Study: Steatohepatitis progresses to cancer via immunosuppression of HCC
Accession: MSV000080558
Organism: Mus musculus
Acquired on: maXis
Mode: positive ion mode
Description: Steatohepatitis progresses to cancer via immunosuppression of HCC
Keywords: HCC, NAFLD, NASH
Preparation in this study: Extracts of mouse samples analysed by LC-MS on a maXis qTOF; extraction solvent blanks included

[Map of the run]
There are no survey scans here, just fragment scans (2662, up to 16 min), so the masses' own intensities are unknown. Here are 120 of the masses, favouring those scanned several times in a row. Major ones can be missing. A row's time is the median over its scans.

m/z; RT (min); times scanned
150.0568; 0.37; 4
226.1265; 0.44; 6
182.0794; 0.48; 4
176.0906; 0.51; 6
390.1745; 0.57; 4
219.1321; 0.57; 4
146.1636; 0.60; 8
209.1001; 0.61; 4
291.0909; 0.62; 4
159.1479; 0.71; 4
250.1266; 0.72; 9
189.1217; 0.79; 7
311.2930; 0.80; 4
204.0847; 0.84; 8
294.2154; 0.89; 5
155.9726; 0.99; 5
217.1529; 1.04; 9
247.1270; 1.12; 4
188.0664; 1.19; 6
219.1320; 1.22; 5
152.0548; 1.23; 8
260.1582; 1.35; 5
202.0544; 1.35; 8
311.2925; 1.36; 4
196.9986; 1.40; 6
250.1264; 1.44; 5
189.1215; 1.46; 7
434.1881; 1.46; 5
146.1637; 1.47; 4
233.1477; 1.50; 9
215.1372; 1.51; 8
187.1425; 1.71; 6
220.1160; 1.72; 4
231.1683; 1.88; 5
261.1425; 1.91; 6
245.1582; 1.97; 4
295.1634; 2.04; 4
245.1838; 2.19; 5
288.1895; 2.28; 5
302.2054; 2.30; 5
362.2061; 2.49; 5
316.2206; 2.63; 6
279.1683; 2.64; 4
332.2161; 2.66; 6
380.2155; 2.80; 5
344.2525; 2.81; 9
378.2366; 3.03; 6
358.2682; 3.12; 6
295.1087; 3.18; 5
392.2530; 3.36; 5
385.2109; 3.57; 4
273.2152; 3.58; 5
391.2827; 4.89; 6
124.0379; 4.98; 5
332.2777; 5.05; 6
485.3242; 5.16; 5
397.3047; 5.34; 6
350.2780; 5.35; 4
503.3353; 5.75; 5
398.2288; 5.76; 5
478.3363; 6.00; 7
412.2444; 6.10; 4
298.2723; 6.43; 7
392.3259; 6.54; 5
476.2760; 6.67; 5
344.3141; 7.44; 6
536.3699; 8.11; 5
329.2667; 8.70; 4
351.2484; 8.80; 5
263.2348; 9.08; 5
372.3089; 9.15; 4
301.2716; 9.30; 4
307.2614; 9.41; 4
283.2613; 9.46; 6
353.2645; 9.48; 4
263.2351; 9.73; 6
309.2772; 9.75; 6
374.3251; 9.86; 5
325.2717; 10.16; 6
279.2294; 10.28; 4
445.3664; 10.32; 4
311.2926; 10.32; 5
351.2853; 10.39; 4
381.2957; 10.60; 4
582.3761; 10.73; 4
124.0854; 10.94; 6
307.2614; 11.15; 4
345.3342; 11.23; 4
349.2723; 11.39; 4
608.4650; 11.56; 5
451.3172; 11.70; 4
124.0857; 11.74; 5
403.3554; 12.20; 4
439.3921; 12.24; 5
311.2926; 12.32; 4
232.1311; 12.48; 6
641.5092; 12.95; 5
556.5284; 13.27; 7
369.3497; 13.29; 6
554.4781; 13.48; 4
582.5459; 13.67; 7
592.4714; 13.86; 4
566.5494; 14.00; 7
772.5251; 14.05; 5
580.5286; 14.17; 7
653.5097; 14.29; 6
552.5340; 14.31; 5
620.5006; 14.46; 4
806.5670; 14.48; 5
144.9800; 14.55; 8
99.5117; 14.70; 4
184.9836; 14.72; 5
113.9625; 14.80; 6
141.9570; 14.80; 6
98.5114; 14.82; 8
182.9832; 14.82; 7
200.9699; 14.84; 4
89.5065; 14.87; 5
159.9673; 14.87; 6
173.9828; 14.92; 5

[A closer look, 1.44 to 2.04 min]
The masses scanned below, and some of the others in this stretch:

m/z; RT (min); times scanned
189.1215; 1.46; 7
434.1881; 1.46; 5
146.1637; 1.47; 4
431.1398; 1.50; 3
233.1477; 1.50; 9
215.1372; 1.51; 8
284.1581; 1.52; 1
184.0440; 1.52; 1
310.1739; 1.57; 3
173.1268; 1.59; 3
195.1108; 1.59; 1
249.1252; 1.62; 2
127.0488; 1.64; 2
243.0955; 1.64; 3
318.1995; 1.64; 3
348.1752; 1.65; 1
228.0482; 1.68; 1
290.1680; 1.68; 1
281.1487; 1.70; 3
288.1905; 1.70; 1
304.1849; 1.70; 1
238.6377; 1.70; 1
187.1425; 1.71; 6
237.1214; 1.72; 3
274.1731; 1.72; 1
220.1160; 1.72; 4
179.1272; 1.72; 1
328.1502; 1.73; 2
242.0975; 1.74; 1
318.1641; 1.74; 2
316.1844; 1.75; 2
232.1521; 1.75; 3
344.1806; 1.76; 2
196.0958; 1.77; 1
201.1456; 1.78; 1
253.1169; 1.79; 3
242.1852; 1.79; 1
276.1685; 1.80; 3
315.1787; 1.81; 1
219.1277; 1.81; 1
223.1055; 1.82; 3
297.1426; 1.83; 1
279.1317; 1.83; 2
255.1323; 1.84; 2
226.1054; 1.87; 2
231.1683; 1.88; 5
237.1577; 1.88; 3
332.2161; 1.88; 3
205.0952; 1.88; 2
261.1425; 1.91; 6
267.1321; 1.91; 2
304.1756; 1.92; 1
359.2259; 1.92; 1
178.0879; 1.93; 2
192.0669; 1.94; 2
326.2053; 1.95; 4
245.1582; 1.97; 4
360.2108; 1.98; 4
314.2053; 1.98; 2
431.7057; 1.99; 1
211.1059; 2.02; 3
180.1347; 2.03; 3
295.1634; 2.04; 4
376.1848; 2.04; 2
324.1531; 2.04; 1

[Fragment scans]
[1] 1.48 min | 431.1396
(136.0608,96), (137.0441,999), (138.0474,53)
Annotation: Likely formula C16H22N4O10 ([M+H]+, ion C16H23N4O10+). Confidence 0.92.
Peak assignments: 136.0608 C4H10NO4+

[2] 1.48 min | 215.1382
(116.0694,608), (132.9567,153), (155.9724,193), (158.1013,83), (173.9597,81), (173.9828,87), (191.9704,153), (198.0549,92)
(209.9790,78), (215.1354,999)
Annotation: Ion formula probably C10H19N2O3+. A better scan would help confirm this.

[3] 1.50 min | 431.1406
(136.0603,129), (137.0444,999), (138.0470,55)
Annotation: Likely formula C16H22N4O10 ([M+H]+, ion C16H23N4O10+). Confidence 0.99.
Peak assignments: 136.0603 C4H10NO4+

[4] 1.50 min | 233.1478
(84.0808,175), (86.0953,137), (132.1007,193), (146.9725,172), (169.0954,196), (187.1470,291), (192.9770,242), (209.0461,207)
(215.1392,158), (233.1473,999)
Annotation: The ion is C10H21N2O4+. A better scan would help confirm this.

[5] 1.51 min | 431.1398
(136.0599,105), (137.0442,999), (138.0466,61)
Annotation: Likely formula C16H22N4O10 ([M+H]+, ion C16H23N4O10+). Confidence 0.99.
Peak assignments: 136.0599 C4H10NO4+

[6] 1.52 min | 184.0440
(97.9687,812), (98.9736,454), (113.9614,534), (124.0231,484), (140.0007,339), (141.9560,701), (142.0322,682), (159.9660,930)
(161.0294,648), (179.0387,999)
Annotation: Neutral losses: C2H2O to 142.0322, C2H4O2 to 124.0231.

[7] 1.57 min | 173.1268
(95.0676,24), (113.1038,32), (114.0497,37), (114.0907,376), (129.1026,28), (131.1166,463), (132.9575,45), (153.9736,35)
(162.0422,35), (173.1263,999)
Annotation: Likely formula C8H16N2O2 ([M+H]+, ion C8H17N2O2+). Confidence 0.93. Class: Carboxylic acids and derivatives.
Possible structures for C8H16N2O2 [M+H]+ (probability): N-(4-acetamidobutyl)acetamide, CC(=O)NCCCCNC(C)=O 14%; none of these 86%
Peak assignments: 114.0907 C6H12NO+ loss of C2H5NO; 129.1026 C6H13N2O+ loss of C2H4O; 131.1166 C6H15N2O+ loss of C2H2O; 173.1263 C8H17N2O2+ precursor

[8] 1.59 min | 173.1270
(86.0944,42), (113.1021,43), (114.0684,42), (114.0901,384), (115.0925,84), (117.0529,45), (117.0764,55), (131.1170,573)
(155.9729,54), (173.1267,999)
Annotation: Likely formula C8H16N2O2 ([M+H]+, ion C8H17N2O2+). Confidence 0.98.
Peak assignments: 86.0944 C5H12N+ loss of C3H5NO2; 114.0901 C6H12NO+ loss of C2H5NO; 131.1170 C6H15N2O+ loss of C2H2O; 173.1267 C8H17N2O2+ precursor

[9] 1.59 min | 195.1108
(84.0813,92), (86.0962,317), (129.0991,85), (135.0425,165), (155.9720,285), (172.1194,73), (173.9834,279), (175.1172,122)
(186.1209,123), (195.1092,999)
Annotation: The ion is C8H16N2NaO2+. This ion alone may not settle the call.

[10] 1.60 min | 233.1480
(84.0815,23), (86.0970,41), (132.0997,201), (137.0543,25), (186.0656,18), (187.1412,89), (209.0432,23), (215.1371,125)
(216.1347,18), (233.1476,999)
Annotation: Likely formula C10H20N2O4 ([M+H]+, ion C10H21N2O4+). Confidence 0.86. Class: Carboxylic acids and derivatives.
Possible structures for C10H20N2O4 [M+H]+ (probability): Threonylleucine, CC(C)CC(NC(=O)C(N)C(C)O)C(=O)O 15%; 2-[(3-amino-2-hydroxybutanoyl)amino]-4-methylpentanoic acid, CC(C)CC(NC(=O)C(O)C(C)N)C(=O)O 10%; none of these 75%
Peak assignments: 84.0815 C5H10N+; 86.0970 C5H12N+; 132.0997 C6H14NO2+; 137.0543 C3H9N2O4+ loss of C7H12; 187.1412 C9H19N2O2+ loss of CH2O2; 215.1371 C10H19N2O3+ loss of H2O; 233.1476 C10H21N2O4+ precursor

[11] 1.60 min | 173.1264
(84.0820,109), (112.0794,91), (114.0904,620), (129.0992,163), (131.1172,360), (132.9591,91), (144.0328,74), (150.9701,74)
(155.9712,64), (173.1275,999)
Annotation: Likely formula C8H16N2O2 ([M+H]+, ion C8H17N2O2+). Confidence 0.75.
Peak assignments: 114.0904 C6H12NO+ loss of C2H5NO; 131.1172 C6H15N2O+ loss of C2H2O; 173.1275 C8H17N2O2+ precursor

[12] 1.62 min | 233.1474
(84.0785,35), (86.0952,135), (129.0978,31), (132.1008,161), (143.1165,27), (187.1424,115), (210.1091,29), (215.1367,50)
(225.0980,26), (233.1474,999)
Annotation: Likely formula C10H20N2O4 ([M+H]+, ion C10H21N2O4+). Confidence 0.79.
Possible structures for C10H20N2O4 [M+H]+ (probability): CCC(C)C(NC(=O)C(N)COC)C(=O)O 14%; CCC(C)C(NC(=O)C(CN)OC)C(=O)O 4%; none of these 82%
Peak assignments: 84.0785 C5H10N+; 86.0952 C5H12N+; 132.1008 C6H14NO2+; 143.1165 C7H15N2O+ loss of C3H6O3; 187.1424 C9H19N2O2+ loss of CH2O2; 215.1367 C10H19N2O3+ loss of H2O; 233.1474 C10H21N2O4+ precursor

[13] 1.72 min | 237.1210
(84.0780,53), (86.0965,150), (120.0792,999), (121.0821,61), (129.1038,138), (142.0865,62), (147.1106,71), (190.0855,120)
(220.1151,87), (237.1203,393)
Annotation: Likely formula C12H16N2O3 ([M+H]+, ion C12H17N2O3+). Confidence 0.93. Class: Carboxylic acids and derivatives.
Peak assignments: 86.0965 C5H12N+; 120.0792 C8H10N+; 142.0865 C7H12NO2+ loss of C5H5NO; 190.0855 C11H12NO2+ loss of CH5NO; 237.1203 C12H17N2O3+ precursor

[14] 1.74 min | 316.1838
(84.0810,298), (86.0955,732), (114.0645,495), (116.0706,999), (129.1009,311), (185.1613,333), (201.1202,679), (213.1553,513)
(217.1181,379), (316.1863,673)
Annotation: Likely formula C14H25N3O5 ([M+H]+, ion C14H26N3O5+). Confidence 0.96.
Peak assignments: 84.0810 C5H10N+; 86.0955 C5H12N+; 114.0645 C4H8N3O+; 116.0706 C5H10NO2+; 129.1009 C6H13N2O+; 185.1613 C10H21N2O+; 201.1202 C9H17N2O3+; 217.1181 C9H17N2O4+ loss of C5H9NO; 316.1863 C14H26N3O5+ precursor

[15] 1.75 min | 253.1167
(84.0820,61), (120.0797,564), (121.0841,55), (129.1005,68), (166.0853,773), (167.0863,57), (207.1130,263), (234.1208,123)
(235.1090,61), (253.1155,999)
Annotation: Likely Ser-phe, NC(CO)C(=O)NC(Cc1ccccc1)C(=O)O or a close isomer (C12H16N2O4, [M+H]+). Confidence 0.70. Class: Carboxylic acids and derivatives.
Peak assignments: 120.0797 C8H10N+; 129.1005 C6H13N2O+; 166.0853 C9H12NO2+ loss of C3H5NO2; 207.1130 C11H15N2O2+ loss of CH2O2; 253.1155 C12H17N2O4+ precursor

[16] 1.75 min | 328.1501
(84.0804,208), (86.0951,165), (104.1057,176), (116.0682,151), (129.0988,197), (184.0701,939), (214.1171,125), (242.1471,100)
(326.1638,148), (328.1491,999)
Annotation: Tentatively the lipid LPC 4:0 (C12H26NO7P, [M+H]+). Confidence 0.58.
Peak assignments: 84.0804 C5H10N+; 86.0951 C5H12N+; 104.1057 C5H14NO+; 116.0682 C5H10NO2+; 184.0701 C5H15NO4P+; 214.1171 C7H21NO4P+; 242.1471 C9H25NO4P+ loss of C3H2O3; 328.1491 C12H27NO7P+ precursor

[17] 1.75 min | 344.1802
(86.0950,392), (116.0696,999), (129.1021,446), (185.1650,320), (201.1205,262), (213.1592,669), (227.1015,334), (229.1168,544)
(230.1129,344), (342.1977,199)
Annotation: The ion is C15H26N3O6+. Confidence 0.91.
Possible structures for C15H25N3O6 [M+H]+ (probability): Asp-Ile-Pro, CCC(C)C(NC(=O)C(N)CC(=O)O)C(=O)N1CCCC1C(=O)O 14%; Glu-Val-Pro, CC(C)C(NC(=O)C(N)CCC(=O)O)C(=O)N1CCCC1C(=O)O 10%; Asp-Leu-Pro, CC(C)CC(NC(=O)C(N)CC(=O)O)C(=O)N1CCCC1C(=O)O 10%; Leu-Asp-Pro, CC(C)CC(N)C(=O)NC(CC(=O)O)C(=O)N1CCCC1C(=O)O 8%; Ile-Asp-Pro, CCC(C)C(N)C(=O)NC(CC(=O)O)C(=O)N1CCCC1C(=O)O 6%; none of these 52%
Peak assignments: 86.0950 C5H12N+; 116.0696 C5H10NO2+; 129.1021 C6H13N2O+; 185.1650 C10H21N2O+; 201.1205 C9H17N2O3+; 213.1592 C11H21N2O2+; 227.1015 C10H15N2O4+; 229.1168 C10H17N2O4+; 230.1129 C9H16N3O4+

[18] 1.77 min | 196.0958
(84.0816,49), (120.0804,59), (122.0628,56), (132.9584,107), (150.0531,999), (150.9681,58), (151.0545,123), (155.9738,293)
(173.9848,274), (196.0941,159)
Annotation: The ion is C10H14NO3+. Confidence 0.94.
Peak assignments: 84.0816 C5H10N+; 120.0804 C8H10N+ loss of C2H4O3; 150.0531 C8H8NO2+ loss of C2H6O; 196.0941 C10H14NO3+ precursor

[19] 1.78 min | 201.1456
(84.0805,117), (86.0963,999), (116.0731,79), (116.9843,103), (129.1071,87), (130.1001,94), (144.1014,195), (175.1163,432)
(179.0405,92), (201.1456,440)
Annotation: Unknown.

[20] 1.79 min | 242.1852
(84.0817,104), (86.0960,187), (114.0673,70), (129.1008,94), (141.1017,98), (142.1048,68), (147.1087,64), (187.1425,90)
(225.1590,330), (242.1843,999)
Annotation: Ion formula probably C12H24N3O2+. Confidence 0.83. Class: Carboxylic acids and derivatives.
Possible structures for C12H25N3O3 [M+H-H2O]+ (probability): H-Lys-Leu-OH, CC(C)CC(NC(=O)C(N)CCCCN)C(=O)O 14%; none of these 86%
Peak assignments: 84.0817 C5H10N+; 86.0960 C5H12N+; 129.1008 C6H13N2O+; 141.1017 C7H13N2O+; 187.1425 C9H19N2O2+ loss of C3H5N; 225.1590 C12H21N2O2+ loss of NH3; 242.1843 C12H24N3O2+ precursor

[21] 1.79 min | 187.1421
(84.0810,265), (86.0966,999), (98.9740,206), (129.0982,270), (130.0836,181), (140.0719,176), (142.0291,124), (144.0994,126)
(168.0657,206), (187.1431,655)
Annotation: The ion is C9H19N2O2+. A better scan would help confirm this. Confidence 0.95.
Peak assignments: 84.0810 C5H10N+; 86.0966 C5H12N+; 130.0836 C6H12NO2+ loss of C3H7N; 144.0994 C7H14NO2+ loss of C2H5N; 187.1431 C9H19N2O2+ precursor

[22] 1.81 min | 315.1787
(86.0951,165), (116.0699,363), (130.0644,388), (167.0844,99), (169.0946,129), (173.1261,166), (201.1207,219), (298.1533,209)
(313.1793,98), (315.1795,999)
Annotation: Neutral losses: NH3 to 298.1533. Small ions: 130.0644 C9H8N+, 116.0699 C5H10NO2+, 86.0951 C5H12N+.

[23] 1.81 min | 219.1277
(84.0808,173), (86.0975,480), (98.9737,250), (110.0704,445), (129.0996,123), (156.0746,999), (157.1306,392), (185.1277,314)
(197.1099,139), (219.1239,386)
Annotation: Small ions: 86.0975 C5H12N+, 84.0808 C5H10N+.

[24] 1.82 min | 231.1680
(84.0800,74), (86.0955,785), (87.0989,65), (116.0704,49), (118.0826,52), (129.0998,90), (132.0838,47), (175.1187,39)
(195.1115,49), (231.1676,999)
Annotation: Likely formula C11H22N2O3 ([M+H]+, ion C11H23N2O3+). Confidence 0.94.
Possible structures for C11H22N2O3 [M+H]+ (probability): CCCCNCC(=O)NC(C(=O)O)C(C)C 6%; Leucylvaline, CC(C)CC(N)C(=O)NC(C(=O)O)C(C)C 4%; none of these 90%
Peak assignments: 84.0800 C5H10N+; 86.0955 C5H12N+; 116.0704 C5H10NO2+; 129.0998 C6H13N2O+; 231.1676 C11H23N2O3+ precursor

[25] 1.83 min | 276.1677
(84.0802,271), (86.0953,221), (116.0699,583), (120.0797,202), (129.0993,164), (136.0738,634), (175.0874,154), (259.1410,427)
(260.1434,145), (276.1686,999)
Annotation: The ion is C15H22N3O2+. Confidence 0.99. Class: Carboxylic acids and derivatives.
Possible structures for C15H21N3O2 [M+H]+ (probability): 3-(4-aminobutyl)-6-benzylpiperazine-2,5-dione, NCCCCC1NC(=O)C(Cc2ccccc2)NC1=O 22%; CC(C)C1(C)N=C(C(N)Cc2ccc(O)cc2)NC1=O 6%; none of these 72%
Peak assignments: 84.0802 C5H10N+; 86.0953 C5H12N+; 116.0699 C5H10NO2+; 120.0797 C8H10N+; 136.0738 C8H10NO+; 259.1410 C15H19N2O2+ loss of NH3; 276.1686 C15H22N3O2+ precursor

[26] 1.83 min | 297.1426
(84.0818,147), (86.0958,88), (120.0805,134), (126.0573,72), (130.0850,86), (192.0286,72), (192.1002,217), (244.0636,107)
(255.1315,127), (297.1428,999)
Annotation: Likely formula C14H20N2O5 ([M+H]+, ion C14H21N2O5+). Confidence 0.91. Class: Carboxylic acids and derivatives. A better scan would help confirm this.
Possible structures for C14H20N2O5 [M+H]+ (probability): CC(=O)NC(CCCCn1cc(O)c(=O)cc1C)C(=O)O (in silico) 7%; CC(=O)NC(CCCCn1ccc(=O)c(O)c1C)C(=O)O (in silico) 5%; CC(=O)NC(CCCCNCC(=O)c1ccco1)C(=O)O (in silico) 4%; none of these 84%
Peak assignments: 84.0818 C5H10N+; 86.0958 C5H12N+; 120.0805 C8H10N+; 130.0850 C6H12NO2+; 192.1002 C11H14NO2+; 255.1315 C12H19N2O4+ loss of C2H2O; 297.1428 C14H21N2O5+ precursor

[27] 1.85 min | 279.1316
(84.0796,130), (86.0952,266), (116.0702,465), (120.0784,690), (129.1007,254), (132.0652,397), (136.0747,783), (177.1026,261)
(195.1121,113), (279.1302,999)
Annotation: [M+H]+ of C14H18N2O4; a weak lead is tyrosyl-proline, NC(Cc1ccc(O)cc1)C(=O)N1CCCC1C(=O)O or something close to it. Confidence 0.58. Class: Carboxylic acids and derivatives.
Possible structures for C14H18N2O4 [M+H]+ (probability): tyrosyl-proline, NC(Cc1ccc(O)cc1)C(=O)N1CCCC1C(=O)O 19%; NC(Cc1ccccc1)C(=O)N1CC(O)CC1C(=O)O 6%; none of these 75%
Peak assignments: 84.0796 C5H10N+; 86.0952 C5H12N+; 116.0702 C5H10NO2+; 120.0784 C8H10N+; 129.1007 C6H13N2O+; 132.0652 C5H10NO3+; 136.0747 C8H10NO+; 177.1026 C10H13N2O+; 195.1121 C10H15N2O2+ loss of C4H4O2; 279.1302 C14H19N2O4+ precursor

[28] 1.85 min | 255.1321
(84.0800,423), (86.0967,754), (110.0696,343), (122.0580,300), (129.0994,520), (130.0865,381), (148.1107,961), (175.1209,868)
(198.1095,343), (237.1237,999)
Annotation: Likely pyrraline, NC(CCCCn1c(C=O)ccc1CO)C(=O)O (C12H18N2O4, [M+H]+). A better scan would help confirm this. Confidence 0.73.
Possible structures for C12H18N2O4 [M+H]+ (probability): pyrraline, NC(CCCCn1c(C=O)ccc1CO)C(=O)O 73%; none of these 27%
Peak assignments: 84.0800 C5H10N+; 86.0967 C5H12N+; 122.0580 C7H8NO+; 129.0994 C6H13N2O+; 130.0865 C6H12NO2+; 148.1107 C10H14N+; 175.1209 C11H15N2+ loss of CH4O4; 198.1095 C10H16NO3+ loss of C2H3NO; 237.1237 C12H17N2O3+ loss of H2O

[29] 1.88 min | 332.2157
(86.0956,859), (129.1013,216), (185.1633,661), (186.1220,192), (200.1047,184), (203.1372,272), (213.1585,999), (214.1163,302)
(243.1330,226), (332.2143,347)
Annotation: Likely formula C15H29N3O5 ([M+H]+, ion C15H30N3O5+). Confidence 0.94.
Possible structures for C15H29N3O5 [M+H]+ (probability): Ile-Val-Thr, CCC(C)C(N)C(=O)NC(C(=O)NC(C(=O)O)C(C)O)C(C)C 6%; Leu-Val-Thr, CC(C)CC(N)C(=O)NC(C(=O)NC(C(=O)O)C(C)O)C(C)C 6%; none of these 88%
Peak assignments: 86.0956 C5H12N+; 129.1013 C6H13N2O+; 185.1633 C10H21N2O+; 186.1220 C8H16N3O2+; 200.1047 C13H14NO+; 203.1372 C9H19N2O3+; 213.1585 C11H21N2O2+; 214.1163 C9H16N3O3+; 243.1330 C11H19N2O4+ loss of C4H11NO; 332.2143 C15H30N3O5+ precursor

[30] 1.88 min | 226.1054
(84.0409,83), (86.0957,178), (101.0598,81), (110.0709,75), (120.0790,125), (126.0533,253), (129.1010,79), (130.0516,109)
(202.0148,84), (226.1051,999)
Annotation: The ion is C11H16NO4+. A better scan would help confirm this.

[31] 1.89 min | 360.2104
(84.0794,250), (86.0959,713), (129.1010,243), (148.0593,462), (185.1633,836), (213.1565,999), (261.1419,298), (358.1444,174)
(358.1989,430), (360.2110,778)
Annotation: Likely formula C16H29N3O6 ([M+H]+, ion C16H30N3O6+). A better scan would help confirm this. Confidence 0.71.
Possible structures for C16H29N3O6 [M+H]+ (probability): Leu-Val-Glu, CC(C)CC(N)C(=O)NC(C(=O)NC(CCC(=O)O)C(=O)O)C(C)C 8%; Ile-Val-Glu, CCC(C)C(N)C(=O)NC(C(=O)NC(CCC(=O)O)C(=O)O)C(C)C 8%; Val-Ile-Glu, CCC(C)C(NC(=O)C(N)C(C)C)C(=O)NC(CCC(=O)O)C(=O)O 6%; Val-Leu-Glu, CC(C)CC(NC(=O)C(N)C(C)C)C(=O)NC(CCC(=O)O)C(=O)O 5%; none of these 73%
Peak assignments: 84.0794 C5H10N+; 86.0959 C5H12N+; 129.1010 C6H13N2O+; 148.0593 C5H10NO4+; 185.1633 C10H21N2O+; 213.1565 C11H21N2O2+; 261.1419 C11H21N2O5+ loss of C5H9NO; 360.2110 C16H30N3O6+ precursor

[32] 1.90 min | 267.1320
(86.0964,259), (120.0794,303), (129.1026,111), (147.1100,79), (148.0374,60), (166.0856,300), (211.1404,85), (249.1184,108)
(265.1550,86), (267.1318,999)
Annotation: Ion formula probably C13H19N2O4+. Confidence 0.59. Class: Carboxylic acids and derivatives.
Possible structures for C13H18N2O4 [M+H]+ (probability): H-Thr-Phe-OH, CC(O)C(N)C(=O)NC(Cc1ccccc1)C(=O)O 16%; NCC(O)CC(=O)NC(Cc1ccccc1)C(=O)O (in silico) 5%; none of these 79%
Peak assignments: 86.0964 C5H12N+; 120.0794 C8H10N+; 129.1026 C6H13N2O+; 147.1100 C6H15N2O2+; 148.0374 C8H6NO2+; 166.0856 C9H12NO2+; 211.1404 C11H19N2O2+ loss of C2O2; 267.1318 C13H19N2O4+ precursor

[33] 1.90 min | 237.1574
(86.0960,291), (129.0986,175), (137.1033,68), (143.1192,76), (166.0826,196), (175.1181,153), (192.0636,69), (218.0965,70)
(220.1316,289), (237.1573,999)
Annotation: The ion is C13H21N2O2+. A better scan would help confirm this.

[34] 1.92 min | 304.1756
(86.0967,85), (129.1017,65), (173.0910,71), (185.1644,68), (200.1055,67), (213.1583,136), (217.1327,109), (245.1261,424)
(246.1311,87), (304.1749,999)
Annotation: [M+H]+ of C15H21N5O2; a weak lead is N=C(N)NCCCC1NC(=O)C(Cc2ccccc2)NC1=O or something close to it. Confidence 0.60.
Peak assignments: 86.0967 C5H12N+; 129.1017 C6H13N2O+; 200.1055 C13H14NO+; 217.1327 C13H17N2O+ loss of C2H5N3O; 245.1261 C14H17N2O2+ loss of CH5N3; 304.1749 C15H22N5O2+ precursor

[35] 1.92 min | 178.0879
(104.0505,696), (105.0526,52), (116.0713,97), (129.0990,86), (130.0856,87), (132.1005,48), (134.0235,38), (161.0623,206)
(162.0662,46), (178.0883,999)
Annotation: Likely formula C7H15NO2S ([M+H]+, ion C7H16NO2S+). Confidence 0.83. Class: Carboxylic acids and derivatives.
Possible structures for C7H15NO2S [M+H]+ (probability): Methionine ethyl ester, CCOC(=O)C(N)CCSC 42%; none of these 58%
Peak assignments: 104.0505 C4H10NS+ loss of C3H6O2; 116.0713 C5H10NO2+ loss of C2H6S; 130.0856 C6H12NO2+ loss of CH4S; 132.1005 C6H14NO2+ loss of CH2S; 161.0623 C7H13O2S+ loss of NH3; 178.0883 C7H16NO2S+ precursor

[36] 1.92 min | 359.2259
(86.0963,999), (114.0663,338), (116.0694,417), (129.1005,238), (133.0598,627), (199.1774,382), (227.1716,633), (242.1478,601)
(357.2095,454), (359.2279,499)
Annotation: Likely formula C16H30N4O5 ([M+H]+, ion C16H31N4O5+). A better scan would help confirm this. Confidence 0.80.
Peak assignments: 86.0963 C5H12N+; 114.0663 C4H8N3O+; 116.0694 C5H10NO2+; 129.1005 C6H13N2O+; 133.0598 C4H9N2O3+; 199.1774 C11H23N2O+; 227.1716 C12H23N2O2+; 242.1478 C11H20N3O3+; 359.2279 C16H31N4O5+ precursor

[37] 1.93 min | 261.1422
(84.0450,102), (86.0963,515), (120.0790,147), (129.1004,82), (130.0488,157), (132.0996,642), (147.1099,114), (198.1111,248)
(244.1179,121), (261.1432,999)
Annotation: Formula C11H20N2O5, ion [M+H]+. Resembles gamma-Glutamylleucine (CC(C)CC(NC(=O)CCC(N)C(=O)O)C(=O)O) but not peak for peak; possibly an isomer. Belongs to Carboxylic acids and derivatives.
Peak assignments: 84.0450 C4H6NO+; 86.0963 C5H12N+; 130.0488 C5H8NO3+; 132.0996 C6H14NO2+; 198.1111 C10H16NO3+ loss of CH5NO2; 244.1179 C11H18NO5+ loss of NH3; 261.1432 C11H21N2O5+ precursor

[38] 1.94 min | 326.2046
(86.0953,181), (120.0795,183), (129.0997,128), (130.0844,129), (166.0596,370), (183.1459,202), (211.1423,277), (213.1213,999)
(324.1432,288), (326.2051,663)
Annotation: Ion formula probably C16H28N3O4+. Confidence 0.59.
Possible structures for C16H27N3O4 [M+H]+ (probability): Ile-Pro-Pro, CCC(C)C(N)C(=O)N1CCCC1C(=O)N1CCCC1C(=O)O 38%; Leu-Pro-Pro, CC(C)CC(N)C(=O)N1CCCC1C(=O)N1CCCC1C(=O)O 12%; none of these 50%
Peak assignments: 86.0953 C5H12N+; 120.0795 C8H10N+; 129.0997 C6H13N2O+; 130.0844 C6H12NO2+; 166.0596 C7H8N3O2+; 183.1459 C10H19N2O+; 211.1423 C11H19N2O2+; 213.1213 C10H17N2O3+; 326.2051 C16H28N3O4+ precursor

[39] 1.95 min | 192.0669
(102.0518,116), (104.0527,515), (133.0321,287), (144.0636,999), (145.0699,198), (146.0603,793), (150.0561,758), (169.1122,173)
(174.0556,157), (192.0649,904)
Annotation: Neutral losses: H2O to 174.0556, C2H2O to 150.0561, CH2O2 to 146.0603, CH4S to 144.0636.

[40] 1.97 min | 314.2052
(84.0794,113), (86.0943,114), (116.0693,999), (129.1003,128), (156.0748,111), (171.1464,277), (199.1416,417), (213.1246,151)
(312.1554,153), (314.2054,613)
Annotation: Likely formula C15H27N3O4 ([M+H]+, ion C15H28N3O4+). Confidence 0.94.
Peak assignments: 84.0794 C5H10N+; 86.0943 C5H12N+; 116.0693 C5H10NO2+; 129.1003 C6H13N2O+; 156.0748 C6H10N3O2+; 171.1464 C9H19N2O+; 199.1416 C10H19N2O2+; 314.2054 C15H28N3O4+ precursor

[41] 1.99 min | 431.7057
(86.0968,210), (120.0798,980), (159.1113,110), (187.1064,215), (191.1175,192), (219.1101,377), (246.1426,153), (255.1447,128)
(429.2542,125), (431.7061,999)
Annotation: Small ions: 86.0968 C5H12N+.

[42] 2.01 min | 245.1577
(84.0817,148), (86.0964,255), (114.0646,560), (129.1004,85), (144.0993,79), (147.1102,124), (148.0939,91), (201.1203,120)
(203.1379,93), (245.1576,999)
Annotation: Ion formula probably C10H21N4O3+. A better scan would help confirm this. Confidence 0.74.
Peak assignments: 84.0817 C5H10N+; 86.0964 C5H12N+; 114.0646 C4H8N3O+; 129.1004 C6H13N2O+; 147.1102 C6H15N2O2+ loss of C4H6N2O; 201.1203 C9H17N2O3+ loss of CH4N2; 203.1379 C9H19N2O3+ loss of CH2N2; 245.1576 C10H21N4O3+ precursor

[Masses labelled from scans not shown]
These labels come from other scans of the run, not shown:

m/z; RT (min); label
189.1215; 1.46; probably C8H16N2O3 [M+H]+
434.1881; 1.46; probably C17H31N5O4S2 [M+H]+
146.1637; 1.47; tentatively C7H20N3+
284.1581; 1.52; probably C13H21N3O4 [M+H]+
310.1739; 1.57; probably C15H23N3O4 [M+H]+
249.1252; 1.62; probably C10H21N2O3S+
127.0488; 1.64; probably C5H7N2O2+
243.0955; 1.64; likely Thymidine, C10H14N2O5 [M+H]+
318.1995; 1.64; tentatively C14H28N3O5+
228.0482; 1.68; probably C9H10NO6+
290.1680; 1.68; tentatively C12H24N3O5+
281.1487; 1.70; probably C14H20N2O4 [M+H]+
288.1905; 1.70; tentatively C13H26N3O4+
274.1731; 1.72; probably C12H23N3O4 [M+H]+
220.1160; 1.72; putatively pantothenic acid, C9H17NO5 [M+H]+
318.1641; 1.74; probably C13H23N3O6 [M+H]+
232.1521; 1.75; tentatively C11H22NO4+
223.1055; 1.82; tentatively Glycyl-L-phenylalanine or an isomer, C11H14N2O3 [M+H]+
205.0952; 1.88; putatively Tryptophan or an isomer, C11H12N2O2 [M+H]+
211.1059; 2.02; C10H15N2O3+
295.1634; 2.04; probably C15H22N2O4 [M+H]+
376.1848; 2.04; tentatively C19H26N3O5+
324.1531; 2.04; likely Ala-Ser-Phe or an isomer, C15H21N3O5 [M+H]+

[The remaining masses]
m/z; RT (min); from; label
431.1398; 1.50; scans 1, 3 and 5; probably C16H22N4O10 [M+H]+
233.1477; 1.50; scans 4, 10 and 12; probably C10H20N2O4 [M+H]+
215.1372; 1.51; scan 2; tentatively C10H19N2O3+
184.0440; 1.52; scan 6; not assigned
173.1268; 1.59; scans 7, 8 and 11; probably C8H16N2O2 [M+H]+
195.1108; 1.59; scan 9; probably C8H16N2NaO2+
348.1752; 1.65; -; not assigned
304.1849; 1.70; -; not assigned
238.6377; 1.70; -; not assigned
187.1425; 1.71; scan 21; probably C9H19N2O2+
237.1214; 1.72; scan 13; probably C12H16N2O3 [M+H]+
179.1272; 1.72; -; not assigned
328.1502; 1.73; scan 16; tentatively LPC 4:0, C12H26NO7P [M+H]+
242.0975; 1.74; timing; probably [M+Na]+ of the molecule that gives 220.1160 (putatively pantothenic acid)
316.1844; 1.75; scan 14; probably C14H25N3O5 [M+H]+
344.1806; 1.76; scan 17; C15H26N3O6+
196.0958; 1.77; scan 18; C10H14NO3+
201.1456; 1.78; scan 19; not assigned
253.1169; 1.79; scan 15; likely Ser-phe or an isomer, C12H16N2O4 [M+H]+
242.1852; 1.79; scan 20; tentatively C12H24N3O2+
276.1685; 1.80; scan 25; C15H22N3O2+
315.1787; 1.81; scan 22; not assigned
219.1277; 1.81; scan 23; not assigned
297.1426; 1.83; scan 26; probably C14H20N2O5 [M+H]+
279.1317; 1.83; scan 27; tentatively tyrosyl-proline or an isomer, C14H18N2O4 [M+H]+
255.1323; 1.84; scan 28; likely pyrraline, C12H18N2O4 [M+H]+
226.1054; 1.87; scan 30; probably C11H16NO4+
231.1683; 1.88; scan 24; probably C11H22N2O3 [M+H]+
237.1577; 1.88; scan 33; probably C13H21N2O2+
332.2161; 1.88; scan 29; probably C15H29N3O5 [M+H]+
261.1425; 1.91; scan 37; tentatively gamma-Glutamylleucine or an isomer, C11H20N2O5 [M+H]+
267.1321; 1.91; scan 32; tentatively C13H19N2O4+
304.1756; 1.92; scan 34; tentatively N=C(N)NCCCC1NC(=O)C(Cc2ccccc2)NC1=O or an isomer, C15H21N5O2 [M+H]+
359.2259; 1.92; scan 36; probably C16H30N4O5 [M+H]+
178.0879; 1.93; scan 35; probably C7H15NO2S [M+H]+
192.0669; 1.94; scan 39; not assigned
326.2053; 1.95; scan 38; tentatively C16H28N3O4+
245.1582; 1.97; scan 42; tentatively C10H21N4O3+
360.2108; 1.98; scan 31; probably C16H29N3O6 [M+H]+
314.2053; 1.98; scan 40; probably C15H27N3O4 [M+H]+
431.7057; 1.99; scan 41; not assigned
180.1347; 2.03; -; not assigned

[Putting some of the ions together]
- At 1.72 min, 2 masses probably come from one molecule, putatively pantothenic acid (C9H17NO5): 220.1160 [M+H]+ and 242.0975 [M+Na]+.